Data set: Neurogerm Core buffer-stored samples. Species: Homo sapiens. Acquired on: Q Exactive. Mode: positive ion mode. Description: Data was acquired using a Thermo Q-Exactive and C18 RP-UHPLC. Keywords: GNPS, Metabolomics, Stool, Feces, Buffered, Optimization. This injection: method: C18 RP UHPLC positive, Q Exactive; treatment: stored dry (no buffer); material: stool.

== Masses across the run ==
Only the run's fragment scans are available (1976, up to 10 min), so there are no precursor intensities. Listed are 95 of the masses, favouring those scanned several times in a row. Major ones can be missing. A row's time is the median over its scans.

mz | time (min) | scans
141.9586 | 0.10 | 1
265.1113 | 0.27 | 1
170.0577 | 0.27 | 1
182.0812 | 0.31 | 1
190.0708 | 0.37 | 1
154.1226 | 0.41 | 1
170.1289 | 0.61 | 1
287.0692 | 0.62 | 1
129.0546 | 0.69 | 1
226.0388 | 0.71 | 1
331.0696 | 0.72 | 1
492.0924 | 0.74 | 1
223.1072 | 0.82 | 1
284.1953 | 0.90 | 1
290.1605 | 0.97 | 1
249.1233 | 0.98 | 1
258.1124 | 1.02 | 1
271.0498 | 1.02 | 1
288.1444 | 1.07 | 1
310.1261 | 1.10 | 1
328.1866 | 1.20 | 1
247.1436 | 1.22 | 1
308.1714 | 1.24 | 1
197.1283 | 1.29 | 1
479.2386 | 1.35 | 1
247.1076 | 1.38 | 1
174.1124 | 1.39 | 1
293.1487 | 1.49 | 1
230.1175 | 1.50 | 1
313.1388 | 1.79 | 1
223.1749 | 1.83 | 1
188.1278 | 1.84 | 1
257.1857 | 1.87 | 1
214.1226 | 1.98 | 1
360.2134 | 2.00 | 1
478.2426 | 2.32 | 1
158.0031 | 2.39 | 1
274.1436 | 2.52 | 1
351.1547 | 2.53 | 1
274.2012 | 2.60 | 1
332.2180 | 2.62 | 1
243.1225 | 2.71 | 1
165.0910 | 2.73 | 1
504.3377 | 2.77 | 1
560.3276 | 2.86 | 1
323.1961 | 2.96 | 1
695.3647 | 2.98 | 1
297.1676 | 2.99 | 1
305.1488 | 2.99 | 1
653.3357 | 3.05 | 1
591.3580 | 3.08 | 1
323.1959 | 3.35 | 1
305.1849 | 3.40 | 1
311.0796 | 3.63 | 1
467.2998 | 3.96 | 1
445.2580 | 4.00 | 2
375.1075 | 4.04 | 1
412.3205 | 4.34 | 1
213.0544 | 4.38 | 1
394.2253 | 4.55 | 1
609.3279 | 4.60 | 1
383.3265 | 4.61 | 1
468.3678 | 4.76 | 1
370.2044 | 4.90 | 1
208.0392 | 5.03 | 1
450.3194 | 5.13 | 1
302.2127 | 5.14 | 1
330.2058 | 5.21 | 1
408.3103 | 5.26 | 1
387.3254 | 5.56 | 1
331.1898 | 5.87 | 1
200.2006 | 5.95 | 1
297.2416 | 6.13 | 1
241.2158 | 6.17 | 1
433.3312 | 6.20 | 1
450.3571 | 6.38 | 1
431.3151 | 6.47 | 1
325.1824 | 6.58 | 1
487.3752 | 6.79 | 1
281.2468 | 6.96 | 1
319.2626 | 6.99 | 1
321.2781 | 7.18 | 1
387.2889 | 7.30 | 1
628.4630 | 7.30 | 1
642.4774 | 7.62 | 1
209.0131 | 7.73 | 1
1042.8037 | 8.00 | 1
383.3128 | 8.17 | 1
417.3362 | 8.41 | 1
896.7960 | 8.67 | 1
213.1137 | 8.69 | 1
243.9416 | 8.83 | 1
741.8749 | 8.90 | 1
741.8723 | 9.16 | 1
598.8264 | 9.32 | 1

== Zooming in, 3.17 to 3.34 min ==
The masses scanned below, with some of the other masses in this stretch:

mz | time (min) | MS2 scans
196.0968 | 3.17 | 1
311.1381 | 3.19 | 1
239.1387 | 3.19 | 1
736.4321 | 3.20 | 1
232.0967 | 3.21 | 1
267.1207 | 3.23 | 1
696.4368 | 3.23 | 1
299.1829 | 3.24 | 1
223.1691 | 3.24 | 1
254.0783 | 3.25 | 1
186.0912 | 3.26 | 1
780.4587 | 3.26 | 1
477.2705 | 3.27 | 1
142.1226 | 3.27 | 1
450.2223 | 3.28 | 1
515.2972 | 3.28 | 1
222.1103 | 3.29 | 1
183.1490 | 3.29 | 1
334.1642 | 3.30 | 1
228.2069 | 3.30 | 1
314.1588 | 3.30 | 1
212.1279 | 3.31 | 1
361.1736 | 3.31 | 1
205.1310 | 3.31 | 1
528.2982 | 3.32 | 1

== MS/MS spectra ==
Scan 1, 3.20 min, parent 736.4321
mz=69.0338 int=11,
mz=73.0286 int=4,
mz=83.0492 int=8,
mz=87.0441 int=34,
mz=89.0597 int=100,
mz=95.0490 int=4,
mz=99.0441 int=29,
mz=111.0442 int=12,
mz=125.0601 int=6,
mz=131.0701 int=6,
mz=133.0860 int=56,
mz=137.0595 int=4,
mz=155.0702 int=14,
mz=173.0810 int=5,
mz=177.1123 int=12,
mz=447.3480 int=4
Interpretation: Ion C32H66NO17+, likely [M+NH4]+ of C32H62O17; structure open. (p = 0.88).
Structure candidates for C32H62O17 [M+NH4]+, most likely first:
  OCCOCCOCCOCCOCCOCCOCCOC1COC2C(OCCOCCOCCOCCOCCOCCO)COC12 (in silico) (0.12)
  other (0.88)
Assigned peaks:
  177.1123: C8H17O4+
  173.0810: C8H13O4+
  155.0702: C8H11O3+
  137.0595: C8H9O2+
  133.0860: C6H13O3+
  131.0701: C6H11O3+
  125.0601: C7H9O2+
  111.0442: C6H7O2+
  99.0441: C5H7O2+
  95.0490: C6H7O+
  89.0597: C4H9O2+
  87.0441: C4H7O2+
  83.0492: C5H7O+
  73.0286: C3H5O2+
  69.0338: C4H5O+

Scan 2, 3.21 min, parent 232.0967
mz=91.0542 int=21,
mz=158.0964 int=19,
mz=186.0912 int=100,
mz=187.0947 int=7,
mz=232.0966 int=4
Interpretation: Ion C13H14NO3+, likely [M+H]+ of C13H13NO3; structure open. (p = 0.89).
Assigned peaks:
  232.0966: C13H14NO3+ precursor
  186.0912: C12H12NO+
  158.0964: C11H12N+
  91.0542: C7H7+

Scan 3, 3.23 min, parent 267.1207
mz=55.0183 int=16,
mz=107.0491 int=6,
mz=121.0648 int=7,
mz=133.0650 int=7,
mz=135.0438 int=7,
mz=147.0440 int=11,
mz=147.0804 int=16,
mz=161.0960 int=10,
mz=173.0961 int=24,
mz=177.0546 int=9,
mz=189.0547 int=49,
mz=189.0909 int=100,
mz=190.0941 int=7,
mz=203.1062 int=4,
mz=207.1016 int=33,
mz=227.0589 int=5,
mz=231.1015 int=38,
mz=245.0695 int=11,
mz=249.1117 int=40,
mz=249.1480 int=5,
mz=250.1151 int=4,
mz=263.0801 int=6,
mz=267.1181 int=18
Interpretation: Ion C14H19O5+, likely [M+H]+ of C14H18O5; structure open. (p = 0.95).
Structure candidates for C14H18O5 [M+H]+, most likely first:
  CC(C)(O)C1Cc2c(ccc(CCC(=O)O)c2O)O1 (0.17)
  CC(C)(O)C1Cc2ccc(CCC(=O)O)c(O)c2O1 (0.06)
  CC(C)(O)C1Cc2cc(CCC(=O)O)c(O)cc2O1 (in silico) (0.04)
  CC1(C)Oc2cc(O)c(CCC(=O)O)cc2CC1O (0.04)
  other (0.69)
Assigned peaks:
  249.1117: C14H17O4+
  231.1015: C14H15O3+
  207.1016: C12H15O3+
  203.1062: C13H15O2+
  189.0909: C12H13O2+
  189.0547: C11H9O3+
  177.0546: C10H9O3+
  173.0961: C12H13O+
  161.0960: C11H13O+
  147.0804: C10H11O+
  147.0440: C9H7O2+
  135.0438: C8H7O2+
  133.0650: C9H9O+
  121.0648: C8H9O+
  107.0491: C7H7O+
  55.0183: C3H3O+

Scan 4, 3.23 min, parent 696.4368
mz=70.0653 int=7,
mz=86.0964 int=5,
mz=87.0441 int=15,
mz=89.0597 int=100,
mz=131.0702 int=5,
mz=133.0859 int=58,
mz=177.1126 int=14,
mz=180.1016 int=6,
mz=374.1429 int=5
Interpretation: [M+NH4]+ of C30H62O16, probably HO-PEG15-OH, OCCOCCOCCOCCOCCOCCOCCOCCOCCOCCOCCOCCOCCOCCOCCO. (p = 0.87). Class: Organooxygen compounds.
Structure candidates for C30H62O16 [M+NH4]+, most likely first:
  HO-PEG15-OH, OCCOCCOCCOCCOCCOCCOCCOCCOCCOCCOCCOCCOCCOCCOCCO (0.87)
  other (0.13)
Assigned peaks:
  374.1429: C16H24NO9+
  180.1016: C10H14NO2+
  177.1126: C8H17O4+
  133.0859: C6H13O3+
  131.0702: C6H11O3+
  89.0597: C4H9O2+
  87.0441: C4H7O2+

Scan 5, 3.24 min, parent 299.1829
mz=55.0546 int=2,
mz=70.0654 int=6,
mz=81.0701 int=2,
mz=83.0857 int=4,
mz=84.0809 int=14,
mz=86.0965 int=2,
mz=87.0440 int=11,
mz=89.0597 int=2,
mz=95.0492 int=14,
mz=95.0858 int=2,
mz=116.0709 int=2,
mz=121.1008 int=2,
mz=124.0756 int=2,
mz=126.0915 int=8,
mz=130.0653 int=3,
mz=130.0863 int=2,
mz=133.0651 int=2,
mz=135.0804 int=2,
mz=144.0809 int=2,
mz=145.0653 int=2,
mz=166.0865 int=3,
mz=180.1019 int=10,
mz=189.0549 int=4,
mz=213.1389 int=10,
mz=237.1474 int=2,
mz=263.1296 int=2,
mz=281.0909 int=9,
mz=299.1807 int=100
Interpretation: By mass alone: 144.0809 C10H10N+, 130.0653 C9H8N+, 126.0915 C7H12NO+, 124.0756 C7H10NO+, 121.1008 C9H13+, 95.0858 C7H11+, 95.0492 C6H7O+, 89.0597 C4H9O2+, 87.0440 C4H7O2+, 86.0965 C5H12N+, 84.0809 C5H10N+, 83.0857 C6H11+, 81.0701 C6H9+, 70.0654 C4H8N+, 55.0546 C4H7+.

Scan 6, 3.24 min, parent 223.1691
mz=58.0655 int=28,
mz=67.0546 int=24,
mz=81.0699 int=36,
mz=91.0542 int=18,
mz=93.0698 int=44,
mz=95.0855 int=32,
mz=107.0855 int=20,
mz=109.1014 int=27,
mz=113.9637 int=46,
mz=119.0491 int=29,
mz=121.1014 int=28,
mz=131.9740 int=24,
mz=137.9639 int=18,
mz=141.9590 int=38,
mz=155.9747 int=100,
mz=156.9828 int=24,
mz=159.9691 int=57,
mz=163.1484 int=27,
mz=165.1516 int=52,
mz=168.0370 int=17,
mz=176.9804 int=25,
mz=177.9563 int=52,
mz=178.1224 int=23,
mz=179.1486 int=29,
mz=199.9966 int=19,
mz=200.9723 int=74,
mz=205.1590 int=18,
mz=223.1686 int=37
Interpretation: Composition C14H23O2+; not identified further. This scan alone may not settle the call. Some main peaks are unassigned, so the spectrum may be mixed.

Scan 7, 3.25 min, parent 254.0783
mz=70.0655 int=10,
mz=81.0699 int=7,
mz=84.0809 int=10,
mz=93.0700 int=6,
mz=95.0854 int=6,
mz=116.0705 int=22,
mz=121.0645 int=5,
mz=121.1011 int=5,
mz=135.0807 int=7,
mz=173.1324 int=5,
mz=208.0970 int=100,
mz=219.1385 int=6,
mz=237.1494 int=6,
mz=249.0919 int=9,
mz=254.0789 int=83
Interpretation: Appears at about the same time as scan 2, and the two masses fit one molecule, C13H13NO3, as [M+H]+ there and [M+Na]+ here. So this ion is probably C13H13NNaO3+.

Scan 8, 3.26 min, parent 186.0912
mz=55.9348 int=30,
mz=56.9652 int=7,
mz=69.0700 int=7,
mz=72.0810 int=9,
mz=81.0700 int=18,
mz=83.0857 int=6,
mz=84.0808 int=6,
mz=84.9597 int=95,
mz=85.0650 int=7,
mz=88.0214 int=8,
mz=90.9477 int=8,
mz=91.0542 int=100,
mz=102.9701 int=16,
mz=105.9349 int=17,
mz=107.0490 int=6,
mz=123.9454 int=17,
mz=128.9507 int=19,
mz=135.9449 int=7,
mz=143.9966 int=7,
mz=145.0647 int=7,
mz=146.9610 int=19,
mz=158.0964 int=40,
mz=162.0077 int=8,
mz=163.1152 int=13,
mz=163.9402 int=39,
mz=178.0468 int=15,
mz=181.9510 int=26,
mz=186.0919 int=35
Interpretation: Ion C12H12NO+, likely [M+H]+ of C12H11NO; structure open. Some main peaks are unassigned, so the spectrum may be mixed.

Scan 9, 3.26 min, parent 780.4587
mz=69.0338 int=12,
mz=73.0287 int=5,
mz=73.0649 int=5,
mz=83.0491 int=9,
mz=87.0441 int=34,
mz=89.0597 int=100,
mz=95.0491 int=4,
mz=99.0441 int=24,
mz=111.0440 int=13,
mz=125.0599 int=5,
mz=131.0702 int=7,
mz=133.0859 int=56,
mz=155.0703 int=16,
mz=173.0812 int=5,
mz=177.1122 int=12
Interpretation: By mass alone: 155.0703 C8H11O3+, 133.0859 C6H13O3+, 125.0599 C7H9O2+, 111.0440 C6H7O2+, 99.0441 C5H7O2+, 89.0597 C4H9O2+, 87.0441 C4H7O2+, 83.0491 C5H7O+, 69.0338 C4H5O+.

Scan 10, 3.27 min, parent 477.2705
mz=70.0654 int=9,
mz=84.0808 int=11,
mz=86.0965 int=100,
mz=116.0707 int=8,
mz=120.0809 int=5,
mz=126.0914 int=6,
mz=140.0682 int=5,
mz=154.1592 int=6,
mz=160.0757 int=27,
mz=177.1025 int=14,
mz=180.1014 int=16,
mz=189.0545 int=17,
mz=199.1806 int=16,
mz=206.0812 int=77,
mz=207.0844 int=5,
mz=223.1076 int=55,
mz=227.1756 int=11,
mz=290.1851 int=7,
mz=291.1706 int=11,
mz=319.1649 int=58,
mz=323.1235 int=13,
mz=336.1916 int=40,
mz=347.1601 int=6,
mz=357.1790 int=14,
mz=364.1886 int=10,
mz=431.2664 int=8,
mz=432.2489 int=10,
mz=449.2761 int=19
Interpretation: Ion C24H37N4O6+, likely [M+H]+ of C24H36N4O6; structure open. (p = 0.96). Class: Carboxylic acids and derivatives.
Assigned peaks:
  449.2761: C23H37N4O5+
  432.2489: C23H34N3O5+
  431.2664: C23H35N4O4+
  347.1601: C18H23N2O5+
  336.1916: C17H26N3O4+
  323.1235: C15H19N2O6+
  319.1649: C17H23N2O4+
  291.1706: C16H23N2O3+
  290.1851: C16H24N3O2+
  227.1756: C12H23N2O2+
  223.1076: C11H15N2O3+
  206.0812: C11H12NO3+
  199.1806: C11H23N2O+
  189.0545: C11H9O3+
  180.1014: C10H14NO2+
  177.1025: C10H13N2O+
  160.0757: C10H10NO+
  154.1592: C10H20N+
  126.0914: C7H12NO+
  120.0809: C8H10N+
  116.0707: C5H10NO2+
  86.0965: C5H12N+
  84.0808: C5H10N+
  70.0654: C4H8N+

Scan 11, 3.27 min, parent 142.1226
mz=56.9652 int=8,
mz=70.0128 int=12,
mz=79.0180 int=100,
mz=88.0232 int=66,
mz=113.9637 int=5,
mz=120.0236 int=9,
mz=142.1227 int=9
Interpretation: Ion formula probably C8H16NO+. The call may need more than this one scan. Some main peaks are unassigned, so the spectrum may be mixed.

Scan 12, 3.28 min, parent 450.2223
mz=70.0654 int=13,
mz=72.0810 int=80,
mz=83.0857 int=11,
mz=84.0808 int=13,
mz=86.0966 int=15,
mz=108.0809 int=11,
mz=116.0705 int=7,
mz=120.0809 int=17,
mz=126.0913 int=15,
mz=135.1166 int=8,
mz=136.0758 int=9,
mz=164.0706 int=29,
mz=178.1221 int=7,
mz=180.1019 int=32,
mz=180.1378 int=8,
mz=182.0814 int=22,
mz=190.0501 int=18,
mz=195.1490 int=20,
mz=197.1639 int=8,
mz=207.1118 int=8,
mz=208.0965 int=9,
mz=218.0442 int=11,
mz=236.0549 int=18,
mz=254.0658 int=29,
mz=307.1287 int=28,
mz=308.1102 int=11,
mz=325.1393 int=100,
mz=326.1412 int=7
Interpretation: Ion C22H32N3O7+, likely [M+H]+ of C22H31N3O7; structure open. (p = 0.77).
Assigned peaks:
  325.1393: C15H21N2O6+
  307.1287: C15H19N2O5+
  254.0658: C11H12NO6+
  236.0549: C11H10NO5+
  218.0442: C11H8NO4+
  208.0965: C11H14NO3+
  207.1118: C11H15N2O2+
  197.1639: C11H21N2O+
  195.1490: C11H19N2O+
  190.0501: C10H8NO3+
  182.0814: C9H12NO3+
  180.1378: C11H18NO+
  180.1019: C10H14NO2+
  178.1221: C11H16NO+
  164.0706: C9H10NO2+
  136.0758: C8H10NO+
  135.1166: C10H15+
  126.0913: C7H12NO+
  120.0809: C8H10N+
  116.0705: C5H10NO2+
  108.0809: C7H10N+
  86.0966: C5H12N+
  84.0808: C5H10N+
  83.0857: C6H11+
  72.0810: C4H10N+
  70.0654: C4H8N+

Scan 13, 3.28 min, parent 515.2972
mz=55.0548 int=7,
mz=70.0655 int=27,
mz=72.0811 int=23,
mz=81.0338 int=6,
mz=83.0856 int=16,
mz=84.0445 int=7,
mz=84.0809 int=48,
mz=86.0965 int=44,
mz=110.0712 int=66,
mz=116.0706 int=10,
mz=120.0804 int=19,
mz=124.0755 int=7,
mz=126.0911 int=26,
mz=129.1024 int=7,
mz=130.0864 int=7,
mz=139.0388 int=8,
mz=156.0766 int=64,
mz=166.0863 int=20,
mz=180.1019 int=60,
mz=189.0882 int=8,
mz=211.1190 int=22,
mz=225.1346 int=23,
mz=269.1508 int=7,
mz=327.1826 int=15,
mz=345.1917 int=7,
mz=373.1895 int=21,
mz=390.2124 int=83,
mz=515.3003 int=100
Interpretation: By mass alone: 156.0766 C6H10N3O2+, 130.0864 C6H12NO2+, 129.1024 C6H13N2O+, 120.0804 C8H10N+, 116.0706 C5H10NO2+, 110.0712 C5H8N3+, 86.0965 C5H12N+, 84.0809 C5H10N+, 84.0445 C4H6NO+, 83.0856 C6H11+, 81.0338 C5H5O+, 72.0811 C4H10N+, 70.0655 C4H8N+, 55.0548 C4H7+.

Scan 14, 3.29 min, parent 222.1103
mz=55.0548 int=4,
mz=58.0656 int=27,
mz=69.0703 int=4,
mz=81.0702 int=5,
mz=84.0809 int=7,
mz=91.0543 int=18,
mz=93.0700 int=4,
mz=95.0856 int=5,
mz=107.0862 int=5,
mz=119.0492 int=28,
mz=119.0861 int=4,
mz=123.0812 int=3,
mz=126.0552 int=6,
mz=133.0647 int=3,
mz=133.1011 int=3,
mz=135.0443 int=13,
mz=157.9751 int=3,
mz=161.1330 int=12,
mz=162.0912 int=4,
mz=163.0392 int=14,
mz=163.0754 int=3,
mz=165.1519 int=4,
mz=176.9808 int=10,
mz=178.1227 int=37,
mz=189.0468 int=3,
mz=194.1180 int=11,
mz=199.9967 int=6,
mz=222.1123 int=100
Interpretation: By mass alone: 126.0552 C6H8NO2+, 123.0812 C8H11O+, 107.0862 C8H11+, 95.0856 C7H11+, 93.0700 C7H9+, 84.0809 C5H10N+, 81.0702 C6H9+, 69.0703 C5H9+, 58.0656 C3H8N+, 55.0548 C4H7+.

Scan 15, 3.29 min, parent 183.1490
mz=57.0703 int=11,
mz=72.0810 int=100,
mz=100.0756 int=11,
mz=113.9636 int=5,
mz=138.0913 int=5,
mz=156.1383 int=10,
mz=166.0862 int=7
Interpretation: Composition C10H19N2O+; not identified further. (p = 1.00).
Assigned peaks:
  156.1383: C9H18NO+
  138.0913: C8H12NO+
  100.0756: C5H10NO+
  72.0810: C4H10N+
  57.0703: C4H9+

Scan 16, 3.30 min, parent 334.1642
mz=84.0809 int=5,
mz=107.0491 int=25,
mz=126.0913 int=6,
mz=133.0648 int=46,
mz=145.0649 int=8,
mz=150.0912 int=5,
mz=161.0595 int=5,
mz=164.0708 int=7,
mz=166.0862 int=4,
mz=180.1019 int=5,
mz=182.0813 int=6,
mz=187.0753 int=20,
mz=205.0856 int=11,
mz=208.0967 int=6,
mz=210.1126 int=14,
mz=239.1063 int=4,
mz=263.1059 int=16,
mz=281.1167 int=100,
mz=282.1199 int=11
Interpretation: Ion C18H24NO5+, likely [M+NH4]+ of C18H20O5; structure open. (p = 0.95).
Assigned peaks:
  281.1167: C18H17O3+
  263.1059: C18H15O2+
  239.1063: C16H15O2+
  210.1126: C11H16NO3+
  208.0967: C11H14NO3+
  205.0856: C12H13O3+
  187.0753: C12H11O2+
  182.0813: C9H12NO3+
  180.1019: C10H14NO2+
  166.0862: C9H12NO2+
  164.0708: C9H10NO2+
  161.0595: C10H9O2+
  150.0912: C9H12NO+
  145.0649: C10H9O+
  133.0648: C9H9O+
  107.0491: C7H7O+

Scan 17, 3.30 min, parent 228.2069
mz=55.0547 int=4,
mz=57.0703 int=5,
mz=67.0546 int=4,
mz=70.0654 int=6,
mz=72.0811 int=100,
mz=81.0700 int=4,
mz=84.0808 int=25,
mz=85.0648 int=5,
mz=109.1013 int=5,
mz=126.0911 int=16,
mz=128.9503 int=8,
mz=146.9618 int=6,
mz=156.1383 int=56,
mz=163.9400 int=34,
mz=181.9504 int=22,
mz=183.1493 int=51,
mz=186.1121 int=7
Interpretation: Ion formula probably C12H26N3O+. (p = 0.58).
Assigned peaks:
  183.1493: C10H19N2O+
  156.1383: C9H18NO+
  126.0911: C7H12NO+
  109.1013: C8H13+
  85.0648: C5H9O+
  84.0808: C5H10N+
  81.0700: C6H9+
  72.0811: C4H10N+
  70.0654: C4H8N+
  67.0546: C5H7+
  57.0703: C4H9+
  55.0547: C4H7+

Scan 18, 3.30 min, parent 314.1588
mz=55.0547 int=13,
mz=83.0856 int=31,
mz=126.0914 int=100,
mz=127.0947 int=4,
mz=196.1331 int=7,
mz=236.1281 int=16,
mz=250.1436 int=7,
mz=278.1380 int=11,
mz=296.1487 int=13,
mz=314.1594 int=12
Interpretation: Composition C15H24NO6+; not identified further. (p = 0.97). Class: Carboxylic acids and derivatives.
Assigned peaks:
  314.1594: C15H24NO6+ precursor
  296.1487: C15H22NO5+
  278.1380: C15H20NO4+
  250.1436: C14H20NO3+
  236.1281: C13H18NO3+
  196.1331: C11H18NO2+
  126.0914: C7H12NO+
  83.0856: C6H11+
  55.0547: C4H7+

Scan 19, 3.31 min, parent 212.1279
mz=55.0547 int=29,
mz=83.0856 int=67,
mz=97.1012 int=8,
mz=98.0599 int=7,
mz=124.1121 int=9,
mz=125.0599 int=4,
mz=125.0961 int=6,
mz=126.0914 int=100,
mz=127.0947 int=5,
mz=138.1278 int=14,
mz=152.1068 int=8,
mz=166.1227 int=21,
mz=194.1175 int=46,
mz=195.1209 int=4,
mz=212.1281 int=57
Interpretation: Ion C11H18NO3+, likely [M+H]+ of C11H17NO3; structure open. (p = 0.86).
Assigned peaks:
  212.1281: C11H18NO3+ precursor
  194.1175: C11H16NO2+
  166.1227: C10H16NO+
  152.1068: C9H14NO+
  138.1278: C9H16N+
  126.0914: C7H12NO+
  125.0961: C8H13O+
  125.0599: C7H9O2+
  124.1121: C8H14N+
  98.0599: C5H8NO+
  97.1012: C7H13+
  83.0856: C6H11+
  55.0547: C4H7+

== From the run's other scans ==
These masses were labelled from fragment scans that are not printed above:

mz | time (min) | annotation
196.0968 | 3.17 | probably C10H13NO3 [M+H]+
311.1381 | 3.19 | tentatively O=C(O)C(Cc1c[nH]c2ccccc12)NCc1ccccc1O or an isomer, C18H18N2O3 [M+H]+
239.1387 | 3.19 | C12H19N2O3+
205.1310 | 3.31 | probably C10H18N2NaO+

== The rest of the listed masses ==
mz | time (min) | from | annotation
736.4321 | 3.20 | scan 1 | probably C32H62O17 [M+NH4]+, in a PEG-type series, so probably a contaminant
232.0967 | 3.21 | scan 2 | probably C13H13NO3 [M+H]+
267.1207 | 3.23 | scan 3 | probably C14H18O5 [M+H]+
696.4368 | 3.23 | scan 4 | likely HO-PEG15-OH, C30H62O16 [M+NH4]+, usually a lab contaminant
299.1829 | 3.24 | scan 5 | unlabelled
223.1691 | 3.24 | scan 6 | probably C14H23O2+ (the spectrum may be mixed)
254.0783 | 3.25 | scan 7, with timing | probably [M+Na]+ of the molecule that gives 232.0967 (C13H13NO3)
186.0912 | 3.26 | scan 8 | probably C12H11NO [M+H]+ (the spectrum may be mixed)
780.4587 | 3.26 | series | probably a PEG-type polymer or detergent, one of a series with steps of C2H4O
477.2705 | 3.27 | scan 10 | probably C24H36N4O6 [M+H]+
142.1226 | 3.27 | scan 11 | tentatively C8H16NO+ (the spectrum may be mixed)
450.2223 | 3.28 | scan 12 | probably C22H31N3O7 [M+H]+
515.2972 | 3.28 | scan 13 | unlabelled
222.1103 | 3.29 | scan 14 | unlabelled
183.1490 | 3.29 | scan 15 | C10H19N2O+
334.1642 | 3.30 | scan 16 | probably C18H20O5 [M+NH4]+
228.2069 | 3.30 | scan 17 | tentatively C12H26N3O+
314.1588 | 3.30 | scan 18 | C15H24NO6+
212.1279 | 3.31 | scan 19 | probably C11H17NO3 [M+H]+
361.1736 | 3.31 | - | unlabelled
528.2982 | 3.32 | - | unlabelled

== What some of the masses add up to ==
- At 3.21 min, 2 masses probably come from one molecule, C13H13NO3: 232.0967 [M+H]+ and 254.0783 [M+Na]+.